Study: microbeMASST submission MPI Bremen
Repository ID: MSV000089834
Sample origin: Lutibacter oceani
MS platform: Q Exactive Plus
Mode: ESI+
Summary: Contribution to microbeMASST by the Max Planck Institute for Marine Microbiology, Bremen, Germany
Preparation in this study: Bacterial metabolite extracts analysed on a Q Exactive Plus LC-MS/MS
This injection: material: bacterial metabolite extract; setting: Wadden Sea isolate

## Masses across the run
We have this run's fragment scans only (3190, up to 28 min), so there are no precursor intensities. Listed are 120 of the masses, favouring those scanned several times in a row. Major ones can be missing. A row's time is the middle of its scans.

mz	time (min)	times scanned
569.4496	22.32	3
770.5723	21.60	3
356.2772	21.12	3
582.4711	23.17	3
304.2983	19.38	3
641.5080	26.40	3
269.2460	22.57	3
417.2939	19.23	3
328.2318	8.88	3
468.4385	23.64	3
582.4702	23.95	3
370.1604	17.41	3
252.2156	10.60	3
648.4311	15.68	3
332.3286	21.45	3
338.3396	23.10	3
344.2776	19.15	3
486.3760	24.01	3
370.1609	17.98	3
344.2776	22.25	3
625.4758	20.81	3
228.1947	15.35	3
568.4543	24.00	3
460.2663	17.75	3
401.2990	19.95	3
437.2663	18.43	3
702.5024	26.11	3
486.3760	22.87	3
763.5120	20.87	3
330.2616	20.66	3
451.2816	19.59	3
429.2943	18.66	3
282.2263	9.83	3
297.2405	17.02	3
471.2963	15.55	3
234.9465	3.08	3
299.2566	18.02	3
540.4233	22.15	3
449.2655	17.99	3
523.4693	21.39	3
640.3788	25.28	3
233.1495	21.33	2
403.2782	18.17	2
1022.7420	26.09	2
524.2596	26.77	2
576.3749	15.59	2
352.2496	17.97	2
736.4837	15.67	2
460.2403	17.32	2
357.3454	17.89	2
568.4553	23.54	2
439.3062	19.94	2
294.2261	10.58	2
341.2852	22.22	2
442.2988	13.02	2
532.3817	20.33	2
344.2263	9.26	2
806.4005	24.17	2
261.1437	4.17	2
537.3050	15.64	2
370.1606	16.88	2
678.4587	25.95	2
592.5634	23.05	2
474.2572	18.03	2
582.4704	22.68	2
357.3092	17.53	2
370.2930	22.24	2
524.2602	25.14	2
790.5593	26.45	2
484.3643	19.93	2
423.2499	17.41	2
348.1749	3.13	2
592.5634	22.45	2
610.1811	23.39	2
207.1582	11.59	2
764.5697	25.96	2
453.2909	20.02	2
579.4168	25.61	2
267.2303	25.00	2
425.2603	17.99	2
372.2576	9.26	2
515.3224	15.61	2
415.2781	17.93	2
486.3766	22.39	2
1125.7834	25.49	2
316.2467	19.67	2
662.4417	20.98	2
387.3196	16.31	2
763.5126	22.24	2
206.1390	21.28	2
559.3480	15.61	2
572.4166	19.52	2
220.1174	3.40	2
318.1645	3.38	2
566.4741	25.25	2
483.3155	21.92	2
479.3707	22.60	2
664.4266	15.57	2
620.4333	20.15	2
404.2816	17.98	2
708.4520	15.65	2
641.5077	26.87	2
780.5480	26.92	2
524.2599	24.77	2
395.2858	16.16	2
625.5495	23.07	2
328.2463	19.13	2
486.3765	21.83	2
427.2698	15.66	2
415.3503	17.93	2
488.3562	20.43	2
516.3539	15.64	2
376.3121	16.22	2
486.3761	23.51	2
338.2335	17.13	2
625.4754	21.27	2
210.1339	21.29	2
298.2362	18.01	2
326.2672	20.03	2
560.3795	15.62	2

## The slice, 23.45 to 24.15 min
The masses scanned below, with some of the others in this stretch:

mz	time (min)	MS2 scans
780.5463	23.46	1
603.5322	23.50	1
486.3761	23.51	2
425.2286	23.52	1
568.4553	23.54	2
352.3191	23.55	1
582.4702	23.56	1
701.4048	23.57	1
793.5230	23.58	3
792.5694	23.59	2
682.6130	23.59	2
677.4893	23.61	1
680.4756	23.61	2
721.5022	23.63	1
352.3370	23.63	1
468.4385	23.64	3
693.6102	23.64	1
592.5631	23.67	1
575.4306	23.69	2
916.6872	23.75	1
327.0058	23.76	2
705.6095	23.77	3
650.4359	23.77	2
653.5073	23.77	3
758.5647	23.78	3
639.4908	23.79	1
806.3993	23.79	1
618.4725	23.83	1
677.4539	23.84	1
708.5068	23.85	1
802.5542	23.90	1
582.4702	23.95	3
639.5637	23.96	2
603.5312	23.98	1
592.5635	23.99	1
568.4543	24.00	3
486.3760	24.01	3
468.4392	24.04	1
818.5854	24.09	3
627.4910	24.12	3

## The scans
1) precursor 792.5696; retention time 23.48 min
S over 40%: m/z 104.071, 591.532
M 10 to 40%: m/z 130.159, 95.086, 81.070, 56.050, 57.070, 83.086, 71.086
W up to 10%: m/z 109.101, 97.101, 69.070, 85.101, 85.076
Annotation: Ion formula probably C42H83NO10P+. Estimated probability 0.51.
Assigned peaks:
  56.050 C3H6N+
  57.070 C4H9+
  69.070 C5H9+
  71.086 C5H11+
  81.070 C6H9+
  83.086 C6H11+
  85.101 C6H13+
  95.086 C7H11+
  97.101 C7H13+
  104.071 C4H10NO2+
  109.101 C8H13+
  130.159 C8H20N+
  591.532 C38H71O4+

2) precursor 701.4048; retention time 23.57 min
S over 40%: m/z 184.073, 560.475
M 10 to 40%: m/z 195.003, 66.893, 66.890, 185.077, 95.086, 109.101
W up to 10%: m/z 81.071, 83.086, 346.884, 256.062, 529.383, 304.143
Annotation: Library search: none. Formula: undetermined. Small ions: 109.101 C8H13+, 95.086 C7H11+, 83.086 C6H11+.

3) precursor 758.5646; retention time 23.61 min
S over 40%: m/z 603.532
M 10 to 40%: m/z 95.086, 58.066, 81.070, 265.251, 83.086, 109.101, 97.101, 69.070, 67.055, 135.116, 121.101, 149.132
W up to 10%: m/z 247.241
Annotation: Likely formula C42H80NO8P ([M+H]+, ion C42H81NO8P+). Estimated probability 0.98. Class: Glycerophospholipids.
Assigned peaks:
  58.066 C3H8N+
  67.055 C5H7+
  69.070 C5H9+
  81.070 C6H9+
  83.086 C6H11+
  95.086 C7H11+
  97.101 C7H13+
  109.101 C8H13+
  121.101 C9H13+
  135.116 C10H15+
  149.132 C11H17+
  265.251 C18H33O+
  603.532 C39H71O4+

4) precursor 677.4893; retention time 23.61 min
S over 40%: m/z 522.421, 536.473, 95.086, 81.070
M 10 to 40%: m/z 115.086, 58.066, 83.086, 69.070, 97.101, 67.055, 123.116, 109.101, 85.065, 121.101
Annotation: Ion formula probably C36H71NO8P+. Estimated probability 0.85. Class: Glycerophospholipids. What was isolated is the M+1 isotope of that ion.

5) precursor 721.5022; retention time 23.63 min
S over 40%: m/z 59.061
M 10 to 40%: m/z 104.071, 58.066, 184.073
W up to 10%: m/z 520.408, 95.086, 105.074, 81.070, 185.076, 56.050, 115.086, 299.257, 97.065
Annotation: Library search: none. Formula: undetermined. Small ions: 104.071 C4H10NO2+, 95.086 C7H11+, 59.061 C2H7N2+, 58.066 C3H8N+.

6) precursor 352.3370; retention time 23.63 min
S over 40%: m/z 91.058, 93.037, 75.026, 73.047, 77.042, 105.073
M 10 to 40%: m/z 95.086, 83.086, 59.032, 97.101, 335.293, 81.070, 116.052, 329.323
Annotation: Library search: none. Formula: undetermined. Small ions: 97.101 C7H13+, 95.086 C7H11+, 83.086 C6H11+, 81.070 C6H9+.

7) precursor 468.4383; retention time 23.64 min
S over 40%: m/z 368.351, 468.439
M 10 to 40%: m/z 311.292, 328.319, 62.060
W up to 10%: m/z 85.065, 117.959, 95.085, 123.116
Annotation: Tentatively CCCCCCCCCCCCCCCCCC(=O)OCCN1C(C)(C)CC(O)CC1(C)C or a related isomer (C29H57NO3, [M+H]+). Estimated probability 0.70. Class: Fatty Acyls.
Assigned peaks:
  62.060 C2H8NO+
  85.065 C5H9O+
  95.085 C7H11+
  123.116 C9H15+
  368.351 C23H46NO2+
  468.439 C29H58NO3+ precursor

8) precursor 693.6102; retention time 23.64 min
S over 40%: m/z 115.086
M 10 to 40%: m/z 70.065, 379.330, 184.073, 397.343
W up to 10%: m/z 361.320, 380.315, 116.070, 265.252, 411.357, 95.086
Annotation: Likely formula C42H80N2O5 ([M+H]+, ion C42H81N2O5+). Estimated probability 0.98. Class: Carboxylic acids and derivatives.
Assigned peaks:
  70.065 C4H8N+
  115.086 C5H11N2O+
  116.070 C5H10NO2+
  265.252 C18H33O+
  361.320 C23H41N2O+
  379.330 C23H43N2O2+
  380.315 C23H42NO3+
  397.343 C23H45N2O3+
Structure candidates for C42H80N2O5 [M+H]+, most likely first:
  CCCCCCCCCCCCCCCC(CC(=O)NC(CCCN)C(=O)O)OC(=O)CCCCCCCCCC1CC1CCCCCC, p=24%
  CCCCCCCCCC=CCCCCCCCC(=O)OC(CCCCCCCCC)CCCCCCCC(=O)NC(CCCN)C(=O)O, p=3%
  CCCCCCCCC=CCCCCCCCCC(=O)OC(CCCCCCCCCCCCCCC)CC(=O)NC(CCCN)C(=O)O (in silico), p=3%
  something else, p=70%

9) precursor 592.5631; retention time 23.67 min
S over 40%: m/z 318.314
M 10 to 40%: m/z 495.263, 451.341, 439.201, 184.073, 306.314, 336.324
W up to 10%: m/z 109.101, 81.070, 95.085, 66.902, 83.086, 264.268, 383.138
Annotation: Likely formula C38H73NO3 ([M+H]+, ion C38H74NO3+). Estimated probability 0.98.
Assigned peaks:
  81.070 C6H9+
  83.086 C6H11+
  95.085 C7H11+
  109.101 C8H13+
  264.268 C18H34N+
  306.314 C21H40N+
  318.314 C22H40N+
  336.324 C22H42NO+

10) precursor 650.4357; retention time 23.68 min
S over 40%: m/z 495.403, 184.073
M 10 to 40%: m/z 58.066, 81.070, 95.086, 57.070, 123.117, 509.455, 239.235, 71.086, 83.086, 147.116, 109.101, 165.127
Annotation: Tentatively CCCCCCCCCCCCCCCC(=O)OC(COC(=O)CCCCC)COP(=O)(O)OCCNC(=O)CCCCC or a related isomer (C33H64NO9P, [M+H]+). Estimated probability 0.51. Class: Glycerophospholipids.
Assigned peaks:
  57.070 C4H9+
  58.066 C3H8N+
  71.086 C5H11+
  81.070 C6H9+
  83.086 C6H11+
  95.086 C7H11+
  109.101 C8H13+
  123.117 C9H15+
  147.116 C11H15+
  165.127 C11H17O+
  184.073 C5H15NO4P+
  495.403 C30H55O5+
  509.455 C32H61O4+

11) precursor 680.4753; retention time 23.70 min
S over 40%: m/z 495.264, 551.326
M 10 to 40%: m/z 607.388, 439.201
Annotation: Tentatively Tris(2,4-di-tert-butylphenyl)phosphate, CC(C)(C)c1ccc(OP(=O)(Oc2ccc(C(C)(C)C)cc2C(C)(C)C)Oc2ccc(C(C)(C)C)cc2C(C)(C)C)c(C(C)(C)C)c1 (C42H63O4P, [M+NH4]+). Estimated probability 0.64. Class: Organic phosphoric acids and derivatives.
Assigned peaks:
  439.201 C26H32O4P+
  495.264 C30H40O4P+
  551.326 C34H48O4P+
  607.388 C38H56O4P+ (loss of C4H11N)
Structure candidates for C42H63O4P [M+NH4]+, most likely first:
  Tris(2,4-di-tert-butylphenyl)phosphate, CC(C)(C)c1ccc(OP(=O)(Oc2ccc(C(C)(C)C)cc2C(C)(C)C)Oc2ccc(C(C)(C)C)cc2C(C)(C)C)c(C(C)(C)C)c1, p=64%
  something else, p=36%

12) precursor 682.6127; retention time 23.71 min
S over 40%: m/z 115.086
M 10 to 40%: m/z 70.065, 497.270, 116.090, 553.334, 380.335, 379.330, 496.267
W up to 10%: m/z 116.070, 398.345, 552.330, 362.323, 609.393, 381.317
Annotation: Tentatively 5-amino-2-(9-tridecanoyloxytricosanoylamino)pentanoic acid, CCCCCCCCCCCCCCC(CCCCCCCC(=O)NC(CCCN)C(=O)O)OC(=O)CCCCCCCCCCCC or a related isomer (C41H80N2O5, [M+H]+). Estimated probability 0.51. Class: Carboxylic acids and derivatives. What was isolated is the M+1 isotope of that ion.

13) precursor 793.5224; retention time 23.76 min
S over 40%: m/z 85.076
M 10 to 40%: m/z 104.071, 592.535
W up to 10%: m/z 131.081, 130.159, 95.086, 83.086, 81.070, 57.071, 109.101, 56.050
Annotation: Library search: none. Formula: undetermined. Small ions: 131.081 C5H11N2O2+, 130.159 C8H20N+, 104.071 C4H10NO2+, 85.076 C4H9N2+.

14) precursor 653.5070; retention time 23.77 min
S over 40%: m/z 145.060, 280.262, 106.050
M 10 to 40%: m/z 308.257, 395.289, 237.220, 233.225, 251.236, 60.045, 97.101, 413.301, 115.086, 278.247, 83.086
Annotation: Tentatively CCCCCC=CCCCCCCCC(=O)OC(CCCCCCCC)CCCCCCCC(=O)NCC(=O)NC(CO)C(=O)O or a related isomer (C37H68N2O7, [M+H]+). Estimated probability 0.53. Class: Carboxylic acids and derivatives.
Assigned peaks:
  60.045 C2H6NO+
  83.086 C6H11+
  97.101 C7H13+
  106.050 C3H8NO3+
  115.086 C5H11N2O+
  145.060 C5H9N2O3+
  233.225 C17H29+
  237.220 C16H29O+
  251.236 C17H31O+
  278.247 C18H32NO+
  280.262 C18H34NO+
  308.257 C19H34NO2+
  395.289 C22H39N2O4+
  413.301 C22H41N2O5+

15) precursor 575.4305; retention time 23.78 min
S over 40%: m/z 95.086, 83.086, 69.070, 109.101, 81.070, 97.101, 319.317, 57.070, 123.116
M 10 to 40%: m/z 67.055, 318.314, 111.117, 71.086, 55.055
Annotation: Ion formula probably C32H63O6S+. Another ion of the same compound would help confirm this. Estimated probability 0.77.
Assigned peaks:
  55.055 C4H7+
  57.070 C4H9+
  67.055 C5H7+
  69.070 C5H9+
  71.086 C5H11+
  81.070 C6H9+
  83.086 C6H11+
  95.086 C7H11+
  97.101 C7H13+
  109.101 C8H13+
  111.117 C8H15+
  123.116 C9H15+

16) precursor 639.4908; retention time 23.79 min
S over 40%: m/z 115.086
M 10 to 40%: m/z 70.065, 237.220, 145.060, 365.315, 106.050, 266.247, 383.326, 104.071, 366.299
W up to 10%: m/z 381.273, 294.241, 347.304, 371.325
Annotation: Likely formula C36H66N2O7 ([M+H]+, ion C36H67N2O7+). Estimated probability 0.97. Class: Carboxylic acids and derivatives.
Assigned peaks:
  70.065 C4H8N+
  104.071 C4H10NO2+
  106.050 C3H8NO3+
  115.086 C5H11N2O+
  145.060 C5H9N2O3+
  237.220 C16H29O+
  266.247 C17H32NO+
  294.241 C18H32NO2+
  347.304 C22H39N2O+
  365.315 C22H41N2O2+
  366.299 C22H40NO3+
  371.325 C21H43N2O3+
  381.273 C21H37N2O4+
  383.326 C22H43N2O3+
Structure candidates for C36H66N2O7 [M+H]+, most likely first:
  CC(C)CCCCCCCC=CCCC(=O)OC(CCCCCCCCCCC(C)C)CC(=O)NCC(=O)NC(CO)C(=O)O, p=19%
  CCCCCC=CCCCCCCCC(=O)OC(CCCCCCCC)CCCCCCC(=O)NCC(=O)NC(CO)C(=O)O, p=12%
  something else, p=69%

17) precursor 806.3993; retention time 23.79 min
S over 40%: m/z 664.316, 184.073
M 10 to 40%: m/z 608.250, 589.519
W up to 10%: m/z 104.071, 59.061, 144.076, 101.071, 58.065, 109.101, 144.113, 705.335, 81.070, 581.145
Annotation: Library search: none. Formula: undetermined. Small ions: 144.113 C6H14N3O+, 109.101 C8H13+, 104.071 C4H10NO2+, 101.071 C4H9N2O+, 81.070 C6H9+, 59.061 C2H7N2+, 58.065 C3H8N+.

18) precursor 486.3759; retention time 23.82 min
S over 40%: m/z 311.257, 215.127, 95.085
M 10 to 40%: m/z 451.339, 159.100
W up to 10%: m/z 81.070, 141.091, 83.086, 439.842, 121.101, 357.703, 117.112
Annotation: Likely formula C27H48O6 ([M+NH4]+, ion C27H52NO6+). Estimated probability 0.97. Class: Glycerolipids.
Assigned peaks:
  81.070 C6H9+
  83.086 C6H11+
  95.085 C7H11+
  121.101 C9H13+
  141.091 C8H13O2+
  159.100 C8H15O3+
  215.127 C11H19O4+
  311.257 C19H35O3+
  451.339 C27H47O5+ (loss of H2O + NH3)

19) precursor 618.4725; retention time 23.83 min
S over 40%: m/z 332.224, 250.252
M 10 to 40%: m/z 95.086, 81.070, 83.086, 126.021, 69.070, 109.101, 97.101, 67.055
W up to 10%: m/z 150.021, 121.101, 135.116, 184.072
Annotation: Composition C34H68NO6S+; not identified further. Estimated probability 0.99. Class: Fatty Acyls.
Assigned peaks:
  67.055 C5H7+
  69.070 C5H9+
  81.070 C6H9+
  83.086 C6H11+
  95.086 C7H11+
  97.101 C7H13+
  109.101 C8H13+
  121.101 C9H13+
  126.021 C2H8NO3S+
  135.116 C10H15+
  150.021 C4H8NO3S+
  250.252 C17H32N+
  332.224 C17H34NO3S+

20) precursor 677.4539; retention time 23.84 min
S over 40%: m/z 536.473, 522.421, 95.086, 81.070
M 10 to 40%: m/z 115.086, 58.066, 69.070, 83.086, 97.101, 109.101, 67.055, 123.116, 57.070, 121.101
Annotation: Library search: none. Formula: undetermined. Small ions: 123.116 C9H15+, 121.101 C9H13+, 115.086 C5H11N2O+, 109.101 C8H13+, 97.101 C7H13+, 95.086 C7H11+, 83.086 C6H11+, 81.070 C6H9+, 69.070 C5H9+, 67.055 C5H7+, 58.066 C3H8N+, 57.070 C4H9+.

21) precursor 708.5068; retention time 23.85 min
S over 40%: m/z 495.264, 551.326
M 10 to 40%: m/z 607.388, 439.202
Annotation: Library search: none. Formula candidates: C46H66N3O3+, score 0.25.

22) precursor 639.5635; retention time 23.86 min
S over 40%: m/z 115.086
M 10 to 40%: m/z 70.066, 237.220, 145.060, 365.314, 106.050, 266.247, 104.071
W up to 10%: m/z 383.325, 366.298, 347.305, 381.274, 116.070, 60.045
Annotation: Likely formula C38H74N2O5 ([M+H]+, ion C38H75N2O5+). Estimated probability 1.00. Class: Carboxylic acids and derivatives.
Assigned peaks:
  60.045 C2H6NO+
  70.066 C4H8N+
  104.071 C4H10NO2+
  106.050 C3H8NO3+
  115.086 C5H11N2O+
  116.070 C5H10NO2+
  145.060 C5H9N2O3+
  237.220 C16H29O+
  266.247 C17H32NO+
  347.305 C22H39N2O+
  365.314 C22H41N2O2+
  366.298 C22H40NO3+
  383.325 C22H43N2O3+
Structure candidates for C38H74N2O5 [M+H]+, most likely first:
  CCCCCCCCCCCCCCCC(=O)OC(CCCCCCCCCCCCCC)CC(=O)NC(CCCN)C(=O)O, p=20%
  something else, p=80%

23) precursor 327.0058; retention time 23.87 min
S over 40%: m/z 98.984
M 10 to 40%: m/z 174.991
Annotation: Ion formula probably C9H19Cl3O4P+. Estimated probability 0.88. Class: Organic phosphoric acids and derivatives.

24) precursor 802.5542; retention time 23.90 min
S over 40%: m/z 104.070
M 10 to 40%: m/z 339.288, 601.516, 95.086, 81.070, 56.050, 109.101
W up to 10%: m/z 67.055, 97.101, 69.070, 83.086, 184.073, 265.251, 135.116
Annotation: Tentatively the lipid PS 37:2 (C43H80NO10P, [M+H]+). Estimated probability 0.68.
Assigned peaks:
  56.050 C3H6N+
  67.055 C5H7+
  69.070 C5H9+
  81.070 C6H9+
  83.086 C6H11+
  95.086 C7H11+
  97.101 C7H13+
  104.070 C4H10NO2+
  109.101 C8H13+
  135.116 C10H15+
  184.073 C5H15NO4P+
  265.251 C18H33O+
  339.288 C21H39O3+
  601.516 C39H69O4+

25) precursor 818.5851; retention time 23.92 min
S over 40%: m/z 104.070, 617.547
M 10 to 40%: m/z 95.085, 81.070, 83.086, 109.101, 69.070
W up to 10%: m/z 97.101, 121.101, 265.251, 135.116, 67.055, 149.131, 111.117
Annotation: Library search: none. Formula: undetermined. Small ions: 135.116 C10H15+, 121.101 C9H13+, 109.101 C8H13+, 104.070 C4H10NO2+, 97.101 C7H13+, 95.085 C7H11+, 83.086 C6H11+, 81.070 C6H9+, 69.070 C5H9+, 67.055 C5H7+.

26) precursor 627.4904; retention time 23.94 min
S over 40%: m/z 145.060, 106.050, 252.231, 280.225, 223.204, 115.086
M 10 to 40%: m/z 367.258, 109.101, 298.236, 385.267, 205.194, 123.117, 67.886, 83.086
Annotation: Likely formula C35H66N2O7 ([M+H]+, ion C35H67N2O7+). Estimated probability 0.98. Class: Carboxylic acids and derivatives.
Assigned peaks:
  83.086 C6H11+
  106.050 C3H8NO3+
  109.101 C8H13+
  115.086 C5H11N2O+
  123.117 C9H15+
  145.060 C5H9N2O3+
  205.194 C15H25+
  223.204 C15H27O+
  252.231 C16H30NO+
  280.225 C17H30NO2+
  298.236 C17H32NO3+
  367.258 C20H35N2O4+
Structure candidates for C35H66N2O7 [M+H]+, most likely first:
  CC(C)CCCCCCCCCCCC(=O)OC(CCCCCCCCCC(C)C)CC(=O)NCC(=O)NC(CO)C(=O)O (in silico), p=11%
  CCCCCCCCCCCCCCC(=O)OC(CCCCCCC)CCCCCCC(=O)NCC(=O)NC(CO)C(=O)O, p=7%
  something else, p=82%

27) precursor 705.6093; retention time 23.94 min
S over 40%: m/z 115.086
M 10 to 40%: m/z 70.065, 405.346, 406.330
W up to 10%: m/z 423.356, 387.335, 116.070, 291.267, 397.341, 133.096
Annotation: Likely formula C43H80N2O5 ([M+H]+, ion C43H81N2O5+). Estimated probability 0.95. Class: Carboxylic acids and derivatives.
Assigned peaks:
  70.065 C4H8N+
  115.086 C5H11N2O+
  116.070 C5H10NO2+
  291.267 C20H35O+
  387.335 C25H43N2O+
  397.341 C23H45N2O3+
  405.346 C25H45N2O2+
  406.330 C25H44NO3+
  423.356 C25H47N2O3+
Structure candidates for C43H80N2O5 [M+H]+, most likely first:
  CCCCCCCCC=CCCCCCCCC(=O)OC(CCCCCCCC=CCCCCCCCC)CC(=O)NC(CCCN)C(=O)O (in silico), p=19%
  CCCCCCCCC=CCCCCCCCC(=O)OC(C=CCCCCCCCC)CCCCCCCCC(=O)NC(CCCN)C(=O)O, p=6%
  something else, p=75%

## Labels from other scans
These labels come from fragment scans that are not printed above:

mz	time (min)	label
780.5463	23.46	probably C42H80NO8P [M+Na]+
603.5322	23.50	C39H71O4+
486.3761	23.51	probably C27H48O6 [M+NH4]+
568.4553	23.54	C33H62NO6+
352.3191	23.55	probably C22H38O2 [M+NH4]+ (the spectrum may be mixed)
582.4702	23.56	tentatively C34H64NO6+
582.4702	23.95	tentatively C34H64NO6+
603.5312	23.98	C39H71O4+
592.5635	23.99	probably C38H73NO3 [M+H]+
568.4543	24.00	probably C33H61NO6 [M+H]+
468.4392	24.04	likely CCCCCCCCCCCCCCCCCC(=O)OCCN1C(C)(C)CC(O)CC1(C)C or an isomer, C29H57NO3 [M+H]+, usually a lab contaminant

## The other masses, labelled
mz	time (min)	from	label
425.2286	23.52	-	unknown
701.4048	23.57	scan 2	unknown
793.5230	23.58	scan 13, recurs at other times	unknown (perhaps background, or a peak's tail)
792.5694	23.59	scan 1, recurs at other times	tentatively C42H83NO10P+ (perhaps background, or a peak's tail)
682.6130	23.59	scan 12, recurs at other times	perhaps an isotope peak of C41H81N2O5+ (perhaps background, or a peak's tail)
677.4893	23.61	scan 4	perhaps an isotope peak of C36H71NO8P+
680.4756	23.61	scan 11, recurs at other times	tentatively Tris(2,4-di-tert-butylphenyl)phosphate, C42H63O4P [M+NH4]+, usually a lab contaminant (perhaps background, or a peak's tail)
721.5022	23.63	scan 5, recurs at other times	unknown (perhaps background, or a peak's tail)
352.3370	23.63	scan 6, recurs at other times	unknown (perhaps background, or a peak's tail)
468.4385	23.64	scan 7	tentatively CCCCCCCCCCCCCCCCCC(=O)OCCN1C(C)(C)CC(O)CC1(C)C or an isomer, C29H57NO3 [M+H]+, usually a lab contaminant
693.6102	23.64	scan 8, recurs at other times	probably C42H80N2O5 [M+H]+ (perhaps background, or a peak's tail)
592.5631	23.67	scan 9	probably C38H73NO3 [M+H]+
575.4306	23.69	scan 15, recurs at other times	tentatively C32H63O6S+ (perhaps background, or a peak's tail)
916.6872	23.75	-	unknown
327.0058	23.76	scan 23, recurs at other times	tentatively C9H19Cl3O4P+ (perhaps background, or a peak's tail)
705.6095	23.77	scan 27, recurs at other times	probably C43H80N2O5 [M+H]+ (perhaps background, or a peak's tail)
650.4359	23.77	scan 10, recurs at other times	tentatively CCCCCCCCCCCCCCCC(=O)OC(COC(=O)CCCCC)COP(=O)(O)OCCNC(=O)CCCCC or an isomer, C33H64NO9P [M+H]+ (perhaps background, or a peak's tail)
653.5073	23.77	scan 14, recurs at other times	tentatively CCCCCC=CCCCCCCCC(=O)OC(CCCCCCCC)CCCCCCCC(=O)NCC(=O)NC(CO)C(=O)O or an isomer, C37H68N2O7 [M+H]+ (perhaps background, or a peak's tail)
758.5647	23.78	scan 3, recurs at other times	probably C42H80NO8P [M+H]+ (perhaps background, or a peak's tail)
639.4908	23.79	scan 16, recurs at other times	probably C36H66N2O7 [M+H]+ (perhaps background, or a peak's tail)
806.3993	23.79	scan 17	unknown
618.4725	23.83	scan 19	C34H68NO6S+
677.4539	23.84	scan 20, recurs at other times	unknown (perhaps background, or a peak's tail)
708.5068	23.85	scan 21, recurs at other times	unknown (perhaps background, or a peak's tail)
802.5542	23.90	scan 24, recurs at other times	tentatively PS 37:2, C43H80NO10P [M+H]+ (perhaps background, or a peak's tail)
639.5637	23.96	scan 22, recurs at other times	probably C38H74N2O5 [M+H]+ (perhaps background, or a peak's tail)
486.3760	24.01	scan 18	probably C27H48O6 [M+NH4]+
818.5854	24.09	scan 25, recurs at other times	unknown (perhaps background, or a peak's tail)
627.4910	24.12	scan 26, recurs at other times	probably C35H66N2O7 [M+H]+ (perhaps background, or a peak's tail)